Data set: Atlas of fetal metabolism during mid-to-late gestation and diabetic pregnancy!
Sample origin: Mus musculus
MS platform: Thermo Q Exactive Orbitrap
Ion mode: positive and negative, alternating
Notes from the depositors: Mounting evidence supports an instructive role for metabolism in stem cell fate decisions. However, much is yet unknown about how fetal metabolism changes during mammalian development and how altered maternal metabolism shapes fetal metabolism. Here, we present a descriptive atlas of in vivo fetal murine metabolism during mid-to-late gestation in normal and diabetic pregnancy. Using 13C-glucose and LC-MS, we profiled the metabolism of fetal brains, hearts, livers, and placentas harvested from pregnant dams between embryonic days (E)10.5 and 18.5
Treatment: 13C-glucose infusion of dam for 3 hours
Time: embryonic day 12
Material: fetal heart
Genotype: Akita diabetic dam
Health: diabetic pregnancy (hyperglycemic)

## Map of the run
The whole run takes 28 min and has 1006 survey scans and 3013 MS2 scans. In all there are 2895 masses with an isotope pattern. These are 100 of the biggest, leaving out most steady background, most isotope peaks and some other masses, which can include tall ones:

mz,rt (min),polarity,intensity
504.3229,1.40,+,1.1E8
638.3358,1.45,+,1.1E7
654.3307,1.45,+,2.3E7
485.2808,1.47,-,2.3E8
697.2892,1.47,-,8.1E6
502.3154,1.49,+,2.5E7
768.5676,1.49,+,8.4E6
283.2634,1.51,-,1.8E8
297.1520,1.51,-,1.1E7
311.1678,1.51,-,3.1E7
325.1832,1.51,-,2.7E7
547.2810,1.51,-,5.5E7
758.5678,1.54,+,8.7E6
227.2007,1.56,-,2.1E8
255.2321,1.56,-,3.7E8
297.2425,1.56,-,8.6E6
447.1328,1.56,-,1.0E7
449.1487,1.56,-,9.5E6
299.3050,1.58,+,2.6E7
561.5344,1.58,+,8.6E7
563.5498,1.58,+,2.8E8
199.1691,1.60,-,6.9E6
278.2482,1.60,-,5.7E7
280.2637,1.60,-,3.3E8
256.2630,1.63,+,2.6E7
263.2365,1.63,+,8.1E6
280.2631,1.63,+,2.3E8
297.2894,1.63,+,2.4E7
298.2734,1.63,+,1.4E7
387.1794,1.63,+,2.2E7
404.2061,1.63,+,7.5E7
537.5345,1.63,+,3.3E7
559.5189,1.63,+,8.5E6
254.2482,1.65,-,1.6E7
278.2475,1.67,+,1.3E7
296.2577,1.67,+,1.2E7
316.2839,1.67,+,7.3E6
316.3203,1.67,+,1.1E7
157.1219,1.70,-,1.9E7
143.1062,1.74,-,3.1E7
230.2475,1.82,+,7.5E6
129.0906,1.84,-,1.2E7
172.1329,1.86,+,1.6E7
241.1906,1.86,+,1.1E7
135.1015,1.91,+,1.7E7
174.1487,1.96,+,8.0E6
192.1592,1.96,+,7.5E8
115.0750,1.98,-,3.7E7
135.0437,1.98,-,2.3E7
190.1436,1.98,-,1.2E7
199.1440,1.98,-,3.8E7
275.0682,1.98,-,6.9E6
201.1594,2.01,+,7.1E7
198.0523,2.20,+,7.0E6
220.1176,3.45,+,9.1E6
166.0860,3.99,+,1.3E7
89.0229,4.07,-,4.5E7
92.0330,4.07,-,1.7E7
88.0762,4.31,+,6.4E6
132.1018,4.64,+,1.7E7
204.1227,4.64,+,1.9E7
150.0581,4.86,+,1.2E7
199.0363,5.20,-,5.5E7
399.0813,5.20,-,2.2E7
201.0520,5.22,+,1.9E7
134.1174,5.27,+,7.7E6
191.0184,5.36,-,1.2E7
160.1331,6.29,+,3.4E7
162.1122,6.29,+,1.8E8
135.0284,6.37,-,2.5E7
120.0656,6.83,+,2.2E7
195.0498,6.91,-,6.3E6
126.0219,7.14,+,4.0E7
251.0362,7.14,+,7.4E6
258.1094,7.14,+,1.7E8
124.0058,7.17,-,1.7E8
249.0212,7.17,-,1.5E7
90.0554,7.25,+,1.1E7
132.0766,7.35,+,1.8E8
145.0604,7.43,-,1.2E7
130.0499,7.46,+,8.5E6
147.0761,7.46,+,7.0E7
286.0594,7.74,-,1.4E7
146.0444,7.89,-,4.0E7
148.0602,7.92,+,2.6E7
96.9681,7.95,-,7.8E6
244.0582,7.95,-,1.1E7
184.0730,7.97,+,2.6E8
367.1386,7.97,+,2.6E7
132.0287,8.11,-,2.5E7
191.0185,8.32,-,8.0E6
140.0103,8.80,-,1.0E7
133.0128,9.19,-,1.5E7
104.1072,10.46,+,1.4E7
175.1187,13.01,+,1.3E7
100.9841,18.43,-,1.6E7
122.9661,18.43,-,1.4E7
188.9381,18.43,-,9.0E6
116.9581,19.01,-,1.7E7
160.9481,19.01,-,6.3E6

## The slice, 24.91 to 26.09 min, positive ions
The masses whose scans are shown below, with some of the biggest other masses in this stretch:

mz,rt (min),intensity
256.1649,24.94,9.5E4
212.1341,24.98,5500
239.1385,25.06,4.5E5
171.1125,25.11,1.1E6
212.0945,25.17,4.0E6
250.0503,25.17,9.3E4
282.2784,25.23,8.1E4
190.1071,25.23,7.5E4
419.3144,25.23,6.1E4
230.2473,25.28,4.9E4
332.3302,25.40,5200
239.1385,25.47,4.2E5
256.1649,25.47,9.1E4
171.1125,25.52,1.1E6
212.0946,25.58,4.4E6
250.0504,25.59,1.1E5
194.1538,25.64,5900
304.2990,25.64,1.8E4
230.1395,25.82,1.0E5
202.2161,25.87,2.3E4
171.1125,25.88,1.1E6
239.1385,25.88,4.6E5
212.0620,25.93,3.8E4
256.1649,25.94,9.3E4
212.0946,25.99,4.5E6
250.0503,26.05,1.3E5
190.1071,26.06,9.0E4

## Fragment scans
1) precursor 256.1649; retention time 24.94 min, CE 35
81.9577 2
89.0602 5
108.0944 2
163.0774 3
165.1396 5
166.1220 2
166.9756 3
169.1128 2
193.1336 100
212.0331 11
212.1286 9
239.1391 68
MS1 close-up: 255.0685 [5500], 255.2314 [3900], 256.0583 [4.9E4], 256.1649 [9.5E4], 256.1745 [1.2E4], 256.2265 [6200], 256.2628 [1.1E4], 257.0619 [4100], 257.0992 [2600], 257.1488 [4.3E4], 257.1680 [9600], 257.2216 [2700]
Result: Ion C12H22N3O3+, likely [M+NH4]+ of C12H18N2O3; structure open.

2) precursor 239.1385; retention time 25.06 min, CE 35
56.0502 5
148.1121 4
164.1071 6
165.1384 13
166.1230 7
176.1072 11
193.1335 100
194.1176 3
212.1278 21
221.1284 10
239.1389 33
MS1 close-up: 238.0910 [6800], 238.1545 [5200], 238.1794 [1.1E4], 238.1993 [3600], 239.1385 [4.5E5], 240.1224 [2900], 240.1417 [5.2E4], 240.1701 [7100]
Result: Assigned product ions: 212.1278 C11H18NO3+, 193.1335 C11H17N2O+. Composition C12H19N2O3+; not identified further.
Candidates for C12H18N2O3 [M+H]+, with the chance of each:
- O=C(O)C1C2CNCC(C2)C2CCCC(=O)N21, p=4%
- 2-amino-6-(2-formyl-5-methylpyrrol-1-yl)hexanoic acid, Cc1ccc(C=O)n1CCCCC(N)C(=O)O (in silico), p=4%
- O=C(O)C1CC2(CN1)CC1(CCCC1)NC2=O, p=3%
- other, p=89%

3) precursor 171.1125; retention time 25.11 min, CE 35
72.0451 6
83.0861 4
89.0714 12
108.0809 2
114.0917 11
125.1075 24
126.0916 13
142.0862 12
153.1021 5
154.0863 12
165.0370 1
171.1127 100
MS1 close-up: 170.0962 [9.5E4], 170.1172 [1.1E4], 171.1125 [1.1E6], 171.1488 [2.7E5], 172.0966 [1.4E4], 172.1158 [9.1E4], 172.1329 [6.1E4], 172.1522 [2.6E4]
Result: Peaks explained: 154.0863 C8H12NO2+, 142.0862 C7H12NO2+, 126.0916 C7H12NO+, 125.1075 C7H13N2+, 114.0917 C6H12NO+, 89.0714 C3H9N2O+. Composition C8H15N2O2+; not identified further.
Candidates for C8H14N2O2 [M+H]+, with the chance of each:
- 1,5-diazecane-2,6-dione, O=C1CCCCNC(=O)CCN1, p=10%
- other, p=90%

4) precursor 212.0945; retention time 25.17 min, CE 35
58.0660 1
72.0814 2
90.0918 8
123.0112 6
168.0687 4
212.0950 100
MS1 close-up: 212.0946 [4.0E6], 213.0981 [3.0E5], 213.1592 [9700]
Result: Composition C7H18NO4S+; not identified further.

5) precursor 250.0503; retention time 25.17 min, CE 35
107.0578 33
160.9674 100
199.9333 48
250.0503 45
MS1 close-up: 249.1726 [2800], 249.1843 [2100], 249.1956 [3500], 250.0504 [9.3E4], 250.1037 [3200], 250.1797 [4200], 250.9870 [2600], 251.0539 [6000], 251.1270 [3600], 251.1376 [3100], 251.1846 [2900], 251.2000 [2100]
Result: Composition C7H17KNO4S+; not identified further. This ion alone may not settle the call.

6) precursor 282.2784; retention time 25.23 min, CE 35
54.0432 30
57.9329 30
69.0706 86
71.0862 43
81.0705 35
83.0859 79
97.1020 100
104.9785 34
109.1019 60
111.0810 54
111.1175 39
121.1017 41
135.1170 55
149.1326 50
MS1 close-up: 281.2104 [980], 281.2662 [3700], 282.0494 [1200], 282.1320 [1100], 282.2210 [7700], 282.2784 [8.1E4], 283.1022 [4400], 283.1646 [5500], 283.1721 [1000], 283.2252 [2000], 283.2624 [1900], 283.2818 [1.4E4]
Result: Composition C18H36NO+; not identified further.

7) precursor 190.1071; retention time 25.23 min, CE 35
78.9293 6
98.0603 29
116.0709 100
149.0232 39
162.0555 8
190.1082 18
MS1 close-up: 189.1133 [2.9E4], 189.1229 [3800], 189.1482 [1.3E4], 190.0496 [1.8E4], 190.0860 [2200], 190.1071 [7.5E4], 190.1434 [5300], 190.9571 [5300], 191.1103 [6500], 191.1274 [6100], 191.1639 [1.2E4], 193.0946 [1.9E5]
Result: Assigned product ions: 116.0709 C5H10NO2+, 98.0603 C5H8NO+. Composition C8H16NO4+; not identified further. Class: Carboxylic acids and derivatives.

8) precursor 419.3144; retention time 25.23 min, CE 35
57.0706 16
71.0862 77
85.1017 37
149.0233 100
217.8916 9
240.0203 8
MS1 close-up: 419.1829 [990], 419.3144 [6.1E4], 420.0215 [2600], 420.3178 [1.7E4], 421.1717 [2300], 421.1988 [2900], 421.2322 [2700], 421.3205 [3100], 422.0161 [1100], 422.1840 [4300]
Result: Precursor ion composition C26H43O4+; no structure assigned.

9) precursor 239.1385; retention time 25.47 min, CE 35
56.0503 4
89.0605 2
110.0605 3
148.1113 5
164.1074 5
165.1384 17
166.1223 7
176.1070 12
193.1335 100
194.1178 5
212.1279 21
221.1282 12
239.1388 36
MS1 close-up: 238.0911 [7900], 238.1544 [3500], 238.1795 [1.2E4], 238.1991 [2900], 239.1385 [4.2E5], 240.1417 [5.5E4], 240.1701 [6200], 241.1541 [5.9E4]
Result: Fragments: 212.1279 C11H18NO3+, 193.1335 C11H17N2O+, 165.1384 C10H17N2+. Composition C12H19N2O3+; not identified further.

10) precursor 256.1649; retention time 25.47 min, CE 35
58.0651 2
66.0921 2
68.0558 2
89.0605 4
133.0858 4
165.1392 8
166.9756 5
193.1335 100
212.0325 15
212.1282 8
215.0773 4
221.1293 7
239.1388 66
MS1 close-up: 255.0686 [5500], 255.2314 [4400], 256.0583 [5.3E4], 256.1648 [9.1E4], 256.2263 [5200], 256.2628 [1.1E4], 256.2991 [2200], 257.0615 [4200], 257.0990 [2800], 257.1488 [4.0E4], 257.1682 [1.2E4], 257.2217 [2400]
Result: Ion C12H22N3O3+, likely [M+NH4]+ of C12H18N2O3; structure open.

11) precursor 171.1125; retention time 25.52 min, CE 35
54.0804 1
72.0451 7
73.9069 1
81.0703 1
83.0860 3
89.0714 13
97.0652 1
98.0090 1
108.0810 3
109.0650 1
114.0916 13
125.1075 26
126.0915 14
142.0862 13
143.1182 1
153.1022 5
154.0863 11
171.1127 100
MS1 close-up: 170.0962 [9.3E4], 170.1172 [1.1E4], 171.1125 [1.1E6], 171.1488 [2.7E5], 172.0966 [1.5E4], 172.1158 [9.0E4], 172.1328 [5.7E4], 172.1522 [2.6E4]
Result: Assigned ions: 126.0915 C7H12NO+, 125.1075 C7H13N2+, 89.0714 C3H9N2O+. Composition C8H15N2O2+; not identified further.
Candidates for C8H14N2O2 [M+H]+, with the chance of each:
- 1,5-diazecane-2,6-dione, O=C1CCCCNC(=O)CCN1, p=10%
- other, p=90%

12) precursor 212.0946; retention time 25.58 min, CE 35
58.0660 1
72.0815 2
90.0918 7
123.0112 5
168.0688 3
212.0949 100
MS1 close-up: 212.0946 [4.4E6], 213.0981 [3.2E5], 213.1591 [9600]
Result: Composition C7H18NO4S+; not identified further. Class: Organic sulfonic acids and derivatives.

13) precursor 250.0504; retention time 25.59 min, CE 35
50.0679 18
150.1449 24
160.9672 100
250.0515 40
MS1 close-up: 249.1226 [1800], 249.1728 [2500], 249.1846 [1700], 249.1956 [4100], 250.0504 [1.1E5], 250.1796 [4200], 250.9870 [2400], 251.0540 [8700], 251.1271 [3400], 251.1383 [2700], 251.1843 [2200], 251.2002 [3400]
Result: Composition C7H17KNO4S+; not identified further. This ion alone may not settle the call.

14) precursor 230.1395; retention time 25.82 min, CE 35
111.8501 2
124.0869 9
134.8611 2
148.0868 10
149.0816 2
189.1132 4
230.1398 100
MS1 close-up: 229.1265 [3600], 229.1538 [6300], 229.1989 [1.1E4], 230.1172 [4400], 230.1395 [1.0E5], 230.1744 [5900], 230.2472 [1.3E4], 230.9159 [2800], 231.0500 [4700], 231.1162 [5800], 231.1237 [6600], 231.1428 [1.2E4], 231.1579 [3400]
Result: Composition C12H16N5+; not identified further.

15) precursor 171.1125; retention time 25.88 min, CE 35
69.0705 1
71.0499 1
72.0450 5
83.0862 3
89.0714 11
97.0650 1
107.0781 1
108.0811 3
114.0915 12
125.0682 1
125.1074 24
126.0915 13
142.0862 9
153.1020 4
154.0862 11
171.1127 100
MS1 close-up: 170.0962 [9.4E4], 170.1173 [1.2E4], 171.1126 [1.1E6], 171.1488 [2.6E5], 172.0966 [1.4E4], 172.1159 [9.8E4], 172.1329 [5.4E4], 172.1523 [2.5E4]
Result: Fragment formulas: 154.0862 C8H12NO2+, 142.0862 C7H12NO2+, 126.0915 C7H12NO+, 125.1074 C7H13N2+, 114.0915 C6H12NO+, 89.0714 C3H9N2O+. Composition C8H15N2O2+; not identified further.
Candidates for C8H14N2O2 [M+H]+, with the chance of each:
- 1,5-diazecane-2,6-dione, O=C1CCCCNC(=O)CCN1, p=10%
- other, p=90%

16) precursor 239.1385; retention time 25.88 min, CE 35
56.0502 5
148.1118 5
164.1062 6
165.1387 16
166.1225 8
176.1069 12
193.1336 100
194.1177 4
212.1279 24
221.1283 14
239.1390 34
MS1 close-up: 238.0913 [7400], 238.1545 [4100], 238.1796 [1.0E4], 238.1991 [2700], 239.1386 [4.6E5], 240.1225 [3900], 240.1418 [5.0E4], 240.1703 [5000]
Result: Composition C12H19N2O3+; not identified further. Class: Carboxylic acids and derivatives.

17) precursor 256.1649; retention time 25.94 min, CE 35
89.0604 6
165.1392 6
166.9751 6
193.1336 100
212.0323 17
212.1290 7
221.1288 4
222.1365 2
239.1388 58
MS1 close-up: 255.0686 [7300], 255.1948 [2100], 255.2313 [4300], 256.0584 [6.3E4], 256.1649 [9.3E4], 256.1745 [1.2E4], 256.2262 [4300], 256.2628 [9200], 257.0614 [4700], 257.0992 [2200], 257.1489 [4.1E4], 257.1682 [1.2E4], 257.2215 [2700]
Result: Assigned product ions: 239.1388 C12H19N2O3+, 212.1290 C11H18NO3+, 193.1336 C11H17N2O+, 165.1392 C10H17N2+. Ion C12H22N3O3+, likely [M+NH4]+ of C12H18N2O3; structure open.

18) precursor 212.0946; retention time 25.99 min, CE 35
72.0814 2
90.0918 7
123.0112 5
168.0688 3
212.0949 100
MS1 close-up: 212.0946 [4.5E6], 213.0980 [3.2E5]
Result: Assigned ions: 123.0112 C3H7O3S+, 90.0918 C4H12NO+. Composition C7H18NO4S+; not identified further. Class: Organic sulfonic acids and derivatives.

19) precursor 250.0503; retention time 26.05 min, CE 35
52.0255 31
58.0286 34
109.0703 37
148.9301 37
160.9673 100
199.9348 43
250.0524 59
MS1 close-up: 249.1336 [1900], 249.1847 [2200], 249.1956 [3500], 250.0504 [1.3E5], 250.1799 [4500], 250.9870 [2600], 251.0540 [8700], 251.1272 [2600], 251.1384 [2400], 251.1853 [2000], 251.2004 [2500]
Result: Composition C7H17KNO4S+; not identified further. This ion alone may not settle the call.

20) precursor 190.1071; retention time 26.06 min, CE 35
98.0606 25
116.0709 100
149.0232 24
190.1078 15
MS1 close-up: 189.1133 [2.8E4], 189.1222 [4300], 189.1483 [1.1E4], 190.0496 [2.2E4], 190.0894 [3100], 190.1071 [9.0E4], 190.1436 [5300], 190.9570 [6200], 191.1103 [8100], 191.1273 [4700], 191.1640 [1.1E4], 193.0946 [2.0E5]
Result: Composition C8H16NO4+; not identified further.

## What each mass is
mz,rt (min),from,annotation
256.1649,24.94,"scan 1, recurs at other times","probably C12H18N2O3 [M+NH4]+ (perhaps background, or a peak's tail)"
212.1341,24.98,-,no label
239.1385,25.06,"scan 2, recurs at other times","C12H19N2O3+ (perhaps background, or a peak's tail)"
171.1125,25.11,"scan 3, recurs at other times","C8H15N2O2+ (perhaps background, or a peak's tail)"
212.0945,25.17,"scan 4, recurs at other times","C7H18NO4S+ (perhaps background, or a peak's tail)"
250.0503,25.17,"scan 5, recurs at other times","probably C7H17KNO4S+ (perhaps background, or a peak's tail)"
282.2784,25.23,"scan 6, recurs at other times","C18H36NO+ (perhaps background, or a peak's tail)"
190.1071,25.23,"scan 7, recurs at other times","C8H16NO4+ (perhaps background, or a peak's tail)"
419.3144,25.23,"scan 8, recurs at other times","C26H43O4+ (perhaps background, or a peak's tail)"
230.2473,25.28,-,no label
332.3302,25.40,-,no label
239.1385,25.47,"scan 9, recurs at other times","C12H19N2O3+ (perhaps background, or a peak's tail)"
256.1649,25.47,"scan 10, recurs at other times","probably C12H18N2O3 [M+NH4]+ (perhaps background, or a peak's tail)"
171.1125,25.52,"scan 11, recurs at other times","C8H15N2O2+ (perhaps background, or a peak's tail)"
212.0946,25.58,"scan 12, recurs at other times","C7H18NO4S+ (perhaps background, or a peak's tail)"
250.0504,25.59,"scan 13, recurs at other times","probably C7H17KNO4S+ (perhaps background, or a peak's tail)"
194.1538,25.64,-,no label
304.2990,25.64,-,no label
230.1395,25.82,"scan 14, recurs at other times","C12H16N5+ (perhaps background, or a peak's tail)"
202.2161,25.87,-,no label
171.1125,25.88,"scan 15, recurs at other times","C8H15N2O2+ (perhaps background, or a peak's tail)"
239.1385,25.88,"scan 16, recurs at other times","C12H19N2O3+ (perhaps background, or a peak's tail)"
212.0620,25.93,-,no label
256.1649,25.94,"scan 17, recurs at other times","probably C12H18N2O3 [M+NH4]+ (perhaps background, or a peak's tail)"
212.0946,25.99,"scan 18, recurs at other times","C7H18NO4S+ (perhaps background, or a peak's tail)"
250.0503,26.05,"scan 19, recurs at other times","probably C7H17KNO4S+ (perhaps background, or a peak's tail)"
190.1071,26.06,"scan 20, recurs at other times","C8H16NO4+ (perhaps background, or a peak's tail)"